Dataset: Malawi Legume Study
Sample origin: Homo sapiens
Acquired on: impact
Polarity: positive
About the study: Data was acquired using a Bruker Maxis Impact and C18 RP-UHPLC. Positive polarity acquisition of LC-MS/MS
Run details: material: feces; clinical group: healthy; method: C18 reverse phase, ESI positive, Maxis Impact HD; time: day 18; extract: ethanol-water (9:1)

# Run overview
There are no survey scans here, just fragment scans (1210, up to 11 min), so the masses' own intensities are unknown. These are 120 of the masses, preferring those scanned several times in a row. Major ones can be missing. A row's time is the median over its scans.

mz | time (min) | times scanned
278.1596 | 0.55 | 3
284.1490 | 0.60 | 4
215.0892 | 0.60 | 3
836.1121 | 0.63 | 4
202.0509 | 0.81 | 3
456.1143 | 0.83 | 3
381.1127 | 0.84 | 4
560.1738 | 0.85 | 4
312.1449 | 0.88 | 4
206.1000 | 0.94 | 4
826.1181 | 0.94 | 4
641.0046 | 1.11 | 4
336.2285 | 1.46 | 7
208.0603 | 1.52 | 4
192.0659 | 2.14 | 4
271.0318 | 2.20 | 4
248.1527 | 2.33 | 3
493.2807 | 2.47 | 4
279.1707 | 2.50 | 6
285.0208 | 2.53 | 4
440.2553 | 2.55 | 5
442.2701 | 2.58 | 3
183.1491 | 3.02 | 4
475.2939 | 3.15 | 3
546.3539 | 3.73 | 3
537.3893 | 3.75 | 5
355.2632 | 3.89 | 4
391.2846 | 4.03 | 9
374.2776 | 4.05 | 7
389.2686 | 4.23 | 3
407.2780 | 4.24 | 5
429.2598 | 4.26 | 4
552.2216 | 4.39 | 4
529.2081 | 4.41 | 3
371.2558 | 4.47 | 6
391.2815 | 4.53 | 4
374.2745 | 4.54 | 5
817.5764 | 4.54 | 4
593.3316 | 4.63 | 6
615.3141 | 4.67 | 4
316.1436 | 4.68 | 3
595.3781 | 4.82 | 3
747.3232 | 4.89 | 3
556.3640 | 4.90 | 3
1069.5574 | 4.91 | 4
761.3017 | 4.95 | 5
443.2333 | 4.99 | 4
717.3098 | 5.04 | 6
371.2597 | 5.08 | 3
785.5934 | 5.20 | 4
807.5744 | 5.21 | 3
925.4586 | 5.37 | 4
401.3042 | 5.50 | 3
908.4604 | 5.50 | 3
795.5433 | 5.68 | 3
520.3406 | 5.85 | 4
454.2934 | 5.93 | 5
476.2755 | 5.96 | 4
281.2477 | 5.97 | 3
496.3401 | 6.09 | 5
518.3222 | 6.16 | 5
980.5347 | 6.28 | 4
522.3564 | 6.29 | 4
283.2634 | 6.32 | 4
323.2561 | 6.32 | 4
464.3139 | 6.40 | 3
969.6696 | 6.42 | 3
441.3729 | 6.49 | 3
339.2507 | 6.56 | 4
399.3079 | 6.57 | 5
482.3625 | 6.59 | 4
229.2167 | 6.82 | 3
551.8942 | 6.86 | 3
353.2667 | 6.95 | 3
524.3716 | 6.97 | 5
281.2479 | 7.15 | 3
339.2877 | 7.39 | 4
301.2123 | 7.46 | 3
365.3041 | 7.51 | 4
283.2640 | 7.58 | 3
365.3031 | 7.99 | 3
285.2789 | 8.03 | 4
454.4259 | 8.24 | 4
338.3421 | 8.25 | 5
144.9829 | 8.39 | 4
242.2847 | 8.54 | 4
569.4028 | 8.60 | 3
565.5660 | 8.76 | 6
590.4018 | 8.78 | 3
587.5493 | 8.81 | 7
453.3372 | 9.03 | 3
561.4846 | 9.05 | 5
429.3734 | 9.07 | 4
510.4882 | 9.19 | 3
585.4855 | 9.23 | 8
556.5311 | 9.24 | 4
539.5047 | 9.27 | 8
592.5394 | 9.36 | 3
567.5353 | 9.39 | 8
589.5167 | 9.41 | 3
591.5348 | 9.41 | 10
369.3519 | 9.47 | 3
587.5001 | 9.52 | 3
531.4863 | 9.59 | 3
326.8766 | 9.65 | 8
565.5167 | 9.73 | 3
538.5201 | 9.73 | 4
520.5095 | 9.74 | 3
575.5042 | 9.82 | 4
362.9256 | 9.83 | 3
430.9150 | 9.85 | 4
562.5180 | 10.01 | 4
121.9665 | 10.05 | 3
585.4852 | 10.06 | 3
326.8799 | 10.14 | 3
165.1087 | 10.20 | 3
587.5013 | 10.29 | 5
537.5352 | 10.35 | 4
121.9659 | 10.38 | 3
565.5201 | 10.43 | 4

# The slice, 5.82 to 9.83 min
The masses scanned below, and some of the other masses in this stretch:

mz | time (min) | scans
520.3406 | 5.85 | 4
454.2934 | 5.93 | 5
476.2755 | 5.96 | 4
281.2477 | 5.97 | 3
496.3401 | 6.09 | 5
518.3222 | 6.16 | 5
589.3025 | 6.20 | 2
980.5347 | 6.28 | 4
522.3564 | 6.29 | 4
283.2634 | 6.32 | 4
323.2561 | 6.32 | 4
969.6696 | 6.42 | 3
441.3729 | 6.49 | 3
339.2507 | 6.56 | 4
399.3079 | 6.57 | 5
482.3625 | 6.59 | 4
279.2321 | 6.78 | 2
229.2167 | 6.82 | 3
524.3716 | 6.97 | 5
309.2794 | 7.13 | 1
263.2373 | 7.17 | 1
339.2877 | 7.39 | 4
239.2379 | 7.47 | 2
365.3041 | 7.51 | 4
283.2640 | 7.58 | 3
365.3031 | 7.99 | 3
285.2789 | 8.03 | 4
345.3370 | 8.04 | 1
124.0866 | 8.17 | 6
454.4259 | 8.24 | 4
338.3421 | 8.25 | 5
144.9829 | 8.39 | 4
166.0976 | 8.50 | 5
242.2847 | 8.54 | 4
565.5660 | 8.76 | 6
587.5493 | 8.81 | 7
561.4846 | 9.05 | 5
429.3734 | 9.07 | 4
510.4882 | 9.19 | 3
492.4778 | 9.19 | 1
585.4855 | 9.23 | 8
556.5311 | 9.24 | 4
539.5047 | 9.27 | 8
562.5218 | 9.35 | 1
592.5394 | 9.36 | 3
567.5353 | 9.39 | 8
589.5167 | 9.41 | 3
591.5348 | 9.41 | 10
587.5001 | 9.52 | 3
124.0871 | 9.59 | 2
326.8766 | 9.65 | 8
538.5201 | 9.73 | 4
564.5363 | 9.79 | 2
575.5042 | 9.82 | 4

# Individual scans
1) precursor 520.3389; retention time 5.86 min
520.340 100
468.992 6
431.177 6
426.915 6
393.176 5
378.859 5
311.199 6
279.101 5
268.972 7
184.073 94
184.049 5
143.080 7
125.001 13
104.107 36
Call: Level 3: LPC 18:2 | C26H50NO7P | [M+H]+. The chain is known only by its carbons and double bonds.
Peak formulas, by exact mass: 104.107 C5H14NO+; 125.001 C2H6O4P+; 184.073 C5H15NO4P+; 311.199 C14H32O5P+; 520.340 C26H51NO7P+ (precursor)

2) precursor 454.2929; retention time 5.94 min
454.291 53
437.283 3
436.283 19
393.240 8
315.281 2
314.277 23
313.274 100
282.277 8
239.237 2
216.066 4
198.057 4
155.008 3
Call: Level 3: LPE 16:0 | C21H44NO7P | [M+H]+. The spectrum gives chain length, not branching or attachment site.
Peak formulas, by exact mass: 282.277 C18H36NO+ loss of C3H9O6P; 313.274 C19H37O3+ loss of C2H8NO4P; 393.240 C19H38O6P+ loss of C2H7NO; 436.283 C21H43NO6P+ loss of H2O; 454.291 C21H45NO7P+ (precursor)

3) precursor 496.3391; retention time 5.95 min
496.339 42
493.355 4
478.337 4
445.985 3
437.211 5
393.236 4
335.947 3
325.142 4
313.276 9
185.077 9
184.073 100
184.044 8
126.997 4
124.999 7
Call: The ion is C24H51NO7P+. Class: Glycerophospholipids.
Peak formulas, by exact mass: 124.999 C2H6O4P+; 184.073 C5H15NO4P+; 496.339 C24H51NO7P+ (precursor)

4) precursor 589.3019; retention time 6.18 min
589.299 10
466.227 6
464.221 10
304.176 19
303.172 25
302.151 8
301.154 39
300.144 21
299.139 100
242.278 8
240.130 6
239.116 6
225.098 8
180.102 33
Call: Ion C33H41N4O6+, likely [M+H]+ of C33H40N4O6; structure open. Class: Tetrapyrroles and derivatives.
Peak formulas, by exact mass: 180.102 C10H14NO2+; 225.098 C9H13N4O3+; 299.139 C17H19N2O3+; 301.154 C17H21N2O3+; 302.151 C16H20N3O3+; 304.176 C14H26NO6+; 589.299 C33H41N4O6+ (precursor)

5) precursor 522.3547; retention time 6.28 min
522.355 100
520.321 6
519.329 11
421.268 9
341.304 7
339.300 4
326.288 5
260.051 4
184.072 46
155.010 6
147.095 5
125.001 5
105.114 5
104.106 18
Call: [M+H]+ of LPC 18:1, C26H52NO7P (rule-based lipid annotation).
Peak formulas, by exact mass: 104.106 C5H14NO+; 125.001 C2H6O4P+; 155.010 C3H8O5P+; 184.072 C5H15NO4P+; 341.304 C21H41O3+ loss of C5H12NO4P; 522.355 C26H53NO7P+ (precursor)

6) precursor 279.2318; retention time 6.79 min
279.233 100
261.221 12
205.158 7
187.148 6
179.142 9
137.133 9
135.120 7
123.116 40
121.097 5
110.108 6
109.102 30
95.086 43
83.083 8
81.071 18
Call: The ion is C18H31O2+.
Peak formulas, by exact mass: 81.071 C6H9+ loss of C12H22O2; 95.086 C7H11+ loss of C11H20O2; 109.102 C8H13+ loss of C10H18O2; 123.116 C9H15+ loss of C9H16O2; 137.133 C10H17+ loss of C8H14O2; 179.142 C12H19O+ loss of C6H12O; 205.158 C14H21O+ loss of C4H10O; 261.221 C18H29O+ loss of H2O; 279.233 C18H31O2+ (precursor)

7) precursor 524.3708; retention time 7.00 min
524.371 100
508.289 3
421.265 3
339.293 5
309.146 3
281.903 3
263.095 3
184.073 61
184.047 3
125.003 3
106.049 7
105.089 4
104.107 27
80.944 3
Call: LPC 18:0, C26H54NO7P, [M+H]+; lysophosphatidylcholine by its class-specific fragments. Branching and the place of the chain on the backbone are not determined.
Peak formulas, by exact mass: 104.107 C5H14NO+; 106.049 C3H8NO3+; 184.073 C5H15NO4P+; 309.146 C13H26O6P+; 524.371 C26H55NO7P+ (precursor)

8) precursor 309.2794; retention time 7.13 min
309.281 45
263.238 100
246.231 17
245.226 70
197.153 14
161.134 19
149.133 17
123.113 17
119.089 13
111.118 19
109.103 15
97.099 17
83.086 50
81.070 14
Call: Lipid FA 18:2 ethyl ester (C20H36O2, [M+H]+); chains and positions are not fixed.
Peak formulas, by exact mass: 81.070 C6H9+; 83.086 C6H11+; 111.118 C8H15+ loss of C12H22O2; 149.133 C11H17+ loss of C9H20O2; 197.153 C12H21O2+ loss of C8H16; 245.226 C18H29+; 263.238 C18H31O+ loss of C2H6O; 309.281 C20H37O2+ (precursor)

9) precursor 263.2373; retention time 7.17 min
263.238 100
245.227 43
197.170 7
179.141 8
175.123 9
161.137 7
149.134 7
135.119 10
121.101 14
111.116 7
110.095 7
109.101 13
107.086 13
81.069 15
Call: The ion is C18H31O+. Possibly formed in the source.
Peak formulas, by exact mass: 81.069 C6H9+ loss of C12H22O; 107.086 C8H11+ loss of C10H20O; 109.101 C8H13+ loss of C10H18O; 111.116 C8H15+ loss of C10H16O; 121.101 C9H13+ loss of C9H18O; 245.227 C18H29+ loss of H2O; 263.238 C18H31O+ (precursor)

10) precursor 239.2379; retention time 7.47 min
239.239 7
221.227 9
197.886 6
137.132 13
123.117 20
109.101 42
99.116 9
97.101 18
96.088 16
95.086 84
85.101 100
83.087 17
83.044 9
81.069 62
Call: The ion is C16H31O+.
Peak formulas, by exact mass: 81.069 C6H9+ loss of C10H22O; 85.101 C6H13+ loss of C10H18O; 95.086 C7H11+ loss of C9H20O; 97.101 C7H13+ loss of C9H18O; 99.116 C7H15+ loss of C9H16O; 109.101 C8H13+ loss of C8H18O; 123.117 C9H15+ loss of C7H16O; 137.132 C10H17+ loss of C6H14O; 221.227 C16H29+ loss of H2O; 239.239 C16H31O+ (precursor)

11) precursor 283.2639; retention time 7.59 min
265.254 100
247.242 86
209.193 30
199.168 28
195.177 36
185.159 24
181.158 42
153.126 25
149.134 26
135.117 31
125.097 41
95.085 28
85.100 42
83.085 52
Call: The ion is C18H35O2+. Class: Fatty Acyls.
Peak formulas, by exact mass: 83.085 C6H11+; 85.100 C6H13+ loss of C12H22O2; 95.085 C7H11+ loss of C11H24O2; 125.097 C8H13O+ loss of C10H22O; 135.117 C10H15+; 181.158 C12H21O+ loss of C6H14O; 199.168 C12H23O2+ loss of C6H12; 247.242 C18H31+ loss of 2 H2O; 265.254 C18H33O+ loss of H2O

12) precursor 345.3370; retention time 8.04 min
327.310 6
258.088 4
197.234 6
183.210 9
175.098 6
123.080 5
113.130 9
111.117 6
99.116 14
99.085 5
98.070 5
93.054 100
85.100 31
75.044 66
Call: Lipid MG O-18:0 (C21H44O3, [M+H]+); chains and positions are not fixed.
Peak formulas, by exact mass: 75.044 C3H7O2+; 85.100 C6H13+; 93.054 C3H9O3+; 111.117 C8H15+; 183.210 C13H27+ loss of C8H18O3

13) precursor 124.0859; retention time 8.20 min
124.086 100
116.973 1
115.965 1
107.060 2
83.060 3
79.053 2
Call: The ion is C6H10N3+.
Peak formulas, by exact mass: 83.060 C4H7N2+ loss of C2H3N; 107.060 C6H7N2+ loss of NH3; 124.086 C6H10N3+ (precursor)

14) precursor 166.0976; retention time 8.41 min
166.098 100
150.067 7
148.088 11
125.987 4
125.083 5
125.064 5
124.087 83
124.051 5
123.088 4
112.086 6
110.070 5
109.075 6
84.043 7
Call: C8H12N3O+ fits the precursor's mass; [M+H]+ of C8H11N3O. Structure not assigned.
Peak formulas, by exact mass: 109.075 C6H9N2+ loss of C2H3NO; 110.070 C5H8N3+ loss of C3H4O; 112.086 C5H10N3+ loss of C3H2O; 124.051 C5H6N3O+ loss of C3H6; 124.087 C6H10N3+ loss of C2H2O; 148.088 C8H10N3+ loss of H2O; 150.067 C7H8N3O+ loss of CH4; 166.098 C8H12N3O+ (precursor)

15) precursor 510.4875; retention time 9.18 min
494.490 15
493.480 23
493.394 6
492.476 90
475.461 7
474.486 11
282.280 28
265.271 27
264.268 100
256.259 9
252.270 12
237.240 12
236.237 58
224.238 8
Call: [M+H]+ of Cer 32:1;O2, C32H63NO3 (rule-based lipid annotation).
Peak formulas, by exact mass: 224.238 C15H30N+; 236.237 C16H30N+; 252.270 C17H34N+; 264.268 C18H34N+; 282.280 C18H36NO+; 492.476 C32H62NO2+ loss of H2O

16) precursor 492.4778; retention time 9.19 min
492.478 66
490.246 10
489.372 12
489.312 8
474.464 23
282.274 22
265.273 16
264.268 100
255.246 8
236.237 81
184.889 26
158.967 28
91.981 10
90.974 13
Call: Appears at about the same time as scan 15, and together they fit one molecule, C32H63NO3, as [M+H]+ there and [M+H-H2O]+ here. So this ion is probably C32H62NO2+.
Peak formulas, by exact mass: 236.237 C16H30N+; 264.268 C18H34N+; 474.464 C32H60NO+ loss of H2O; 492.478 C32H62NO2+ (precursor)

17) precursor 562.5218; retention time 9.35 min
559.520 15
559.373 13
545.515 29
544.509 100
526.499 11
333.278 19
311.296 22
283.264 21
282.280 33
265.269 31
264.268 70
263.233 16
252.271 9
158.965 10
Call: Lipid: Cer 18:1;O2/18:2 (C36H67NO3, [M+H]+).
Peak formulas, by exact mass: 252.271 C17H34N+; 264.268 C18H34N+; 282.280 C18H36NO+; 283.264 C18H35O2+; 311.296 C20H39O2+; 333.278 C22H37O2+; 526.499 C36H64NO+ loss of 2 H2O; 544.509 C36H66NO2+ loss of H2O

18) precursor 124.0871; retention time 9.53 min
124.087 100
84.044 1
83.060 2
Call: The ion is C6H10N3+.
Peak formulas, by exact mass: 83.060 C4H7N2+ loss of C2H3N; 124.087 C6H10N3+ (precursor)

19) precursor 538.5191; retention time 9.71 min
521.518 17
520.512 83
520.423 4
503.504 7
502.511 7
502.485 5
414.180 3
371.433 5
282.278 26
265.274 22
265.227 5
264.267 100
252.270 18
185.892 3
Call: The fragments point to ceramide: Cer 18:1;O2/16:0, C34H67NO3, [M+H]+.
Peak formulas, by exact mass: 252.270 C17H34N+; 264.267 C18H34N+; 282.278 C18H36NO+; 520.512 C34H66NO2+ loss of H2O

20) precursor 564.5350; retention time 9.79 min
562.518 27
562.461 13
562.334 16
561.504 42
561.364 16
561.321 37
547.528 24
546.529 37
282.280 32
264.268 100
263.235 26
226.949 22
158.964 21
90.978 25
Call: Fragments are those of a ceramide. Mass fits Cer 18:1;O2/18:1, C36H69NO3, as [M+H]+.
Peak formulas, by exact mass: 264.268 C18H34N+; 282.280 C18H36NO+

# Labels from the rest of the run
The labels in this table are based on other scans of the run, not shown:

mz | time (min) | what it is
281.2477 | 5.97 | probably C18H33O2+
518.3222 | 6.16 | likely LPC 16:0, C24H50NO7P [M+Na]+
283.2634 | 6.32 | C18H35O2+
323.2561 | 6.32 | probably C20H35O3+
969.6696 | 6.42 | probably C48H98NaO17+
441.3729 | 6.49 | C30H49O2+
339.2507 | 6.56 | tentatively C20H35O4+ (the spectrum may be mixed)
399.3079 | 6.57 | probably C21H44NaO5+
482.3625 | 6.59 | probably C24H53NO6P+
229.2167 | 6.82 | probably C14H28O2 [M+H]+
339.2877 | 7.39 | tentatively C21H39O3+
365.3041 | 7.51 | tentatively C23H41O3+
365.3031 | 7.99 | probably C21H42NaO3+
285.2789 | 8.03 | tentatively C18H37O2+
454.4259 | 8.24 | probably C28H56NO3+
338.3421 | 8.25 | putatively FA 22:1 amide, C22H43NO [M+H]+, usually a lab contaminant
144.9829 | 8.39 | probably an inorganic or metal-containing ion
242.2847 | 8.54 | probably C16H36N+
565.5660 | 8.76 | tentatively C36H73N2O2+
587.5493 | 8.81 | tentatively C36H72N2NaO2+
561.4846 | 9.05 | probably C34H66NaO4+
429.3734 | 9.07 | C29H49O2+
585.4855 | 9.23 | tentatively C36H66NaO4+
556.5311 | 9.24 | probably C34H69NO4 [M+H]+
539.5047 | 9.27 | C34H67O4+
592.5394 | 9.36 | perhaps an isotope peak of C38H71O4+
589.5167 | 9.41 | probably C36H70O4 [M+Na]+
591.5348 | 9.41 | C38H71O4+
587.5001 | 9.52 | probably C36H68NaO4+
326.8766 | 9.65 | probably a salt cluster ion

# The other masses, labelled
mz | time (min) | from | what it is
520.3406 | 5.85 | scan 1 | LPC 18:2, C26H50NO7P [M+H]+
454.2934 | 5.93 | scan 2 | LPE 16:0, C21H44NO7P [M+H]+
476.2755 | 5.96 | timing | probably [M+Na]+ of the molecule that gives 454.2934 (LPE 16:0)
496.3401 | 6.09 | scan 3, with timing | probably [M+H]+ of the molecule that gives 518.3222 (likely LPC 16:0)
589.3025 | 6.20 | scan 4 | probably C33H40N4O6 [M+H]+
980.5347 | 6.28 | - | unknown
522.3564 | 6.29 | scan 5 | LPC 18:1, C26H52NO7P [M+H]+
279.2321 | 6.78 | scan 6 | C18H31O2+
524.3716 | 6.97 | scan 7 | LPC 18:0, C26H54NO7P [M+H]+
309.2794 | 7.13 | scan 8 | FA 18:2 ethyl ester, C20H36O2 [M+H]+
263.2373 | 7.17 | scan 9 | C18H31O+
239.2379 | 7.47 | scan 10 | C16H31O+
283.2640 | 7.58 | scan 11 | C18H35O2+
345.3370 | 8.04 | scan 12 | MG O-18:0, C21H44O3 [M+H]+
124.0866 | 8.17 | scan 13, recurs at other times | C6H10N3+ (perhaps background, or a peak's tail)
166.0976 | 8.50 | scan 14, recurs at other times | probably C8H11N3O [M+H]+ (perhaps background, or a peak's tail)
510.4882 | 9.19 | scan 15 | Cer 32:1;O2, C32H63NO3 [M+H]+
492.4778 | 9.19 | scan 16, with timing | probably [M+H-H2O]+ of the molecule that gives 510.4882 (Cer 32:1;O2)
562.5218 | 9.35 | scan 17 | Cer 18:1;O2/18:2, C36H67NO3 [M+H]+
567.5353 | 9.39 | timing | probably [M+H]+ of the molecule that gives 589.5167 (C36H70O4)
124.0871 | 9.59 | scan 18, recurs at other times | C6H10N3+ (perhaps background, or a peak's tail)
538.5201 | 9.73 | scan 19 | Cer 18:1;O2/16:0, C34H67NO3 [M+H]+
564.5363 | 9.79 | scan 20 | Cer 18:1;O2/18:1, C36H69NO3 [M+H]+
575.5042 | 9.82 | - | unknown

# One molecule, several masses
- At 5.93 min, 2 masses probably come from one molecule, LPE 16:0 (C21H44NO7P): 454.2934 [M+H]+ and 476.2755 [M+Na]+.
- At 6.16 min, 2 masses probably come from one molecule, likely LPC 16:0 (C24H50NO7P): 518.3222 [M+Na]+ and 496.3401 [M+H]+.
- At 9.19 min, 2 masses probably come from one molecule, Cer 32:1;O2 (C32H63NO3): 510.4882 [M+H]+ and 492.4778 [M+H-H2O]+.
- At 9.41 min, 2 masses probably come from one molecule, C36H70O4: 589.5167 [M+Na]+ and 567.5353 [M+H]+.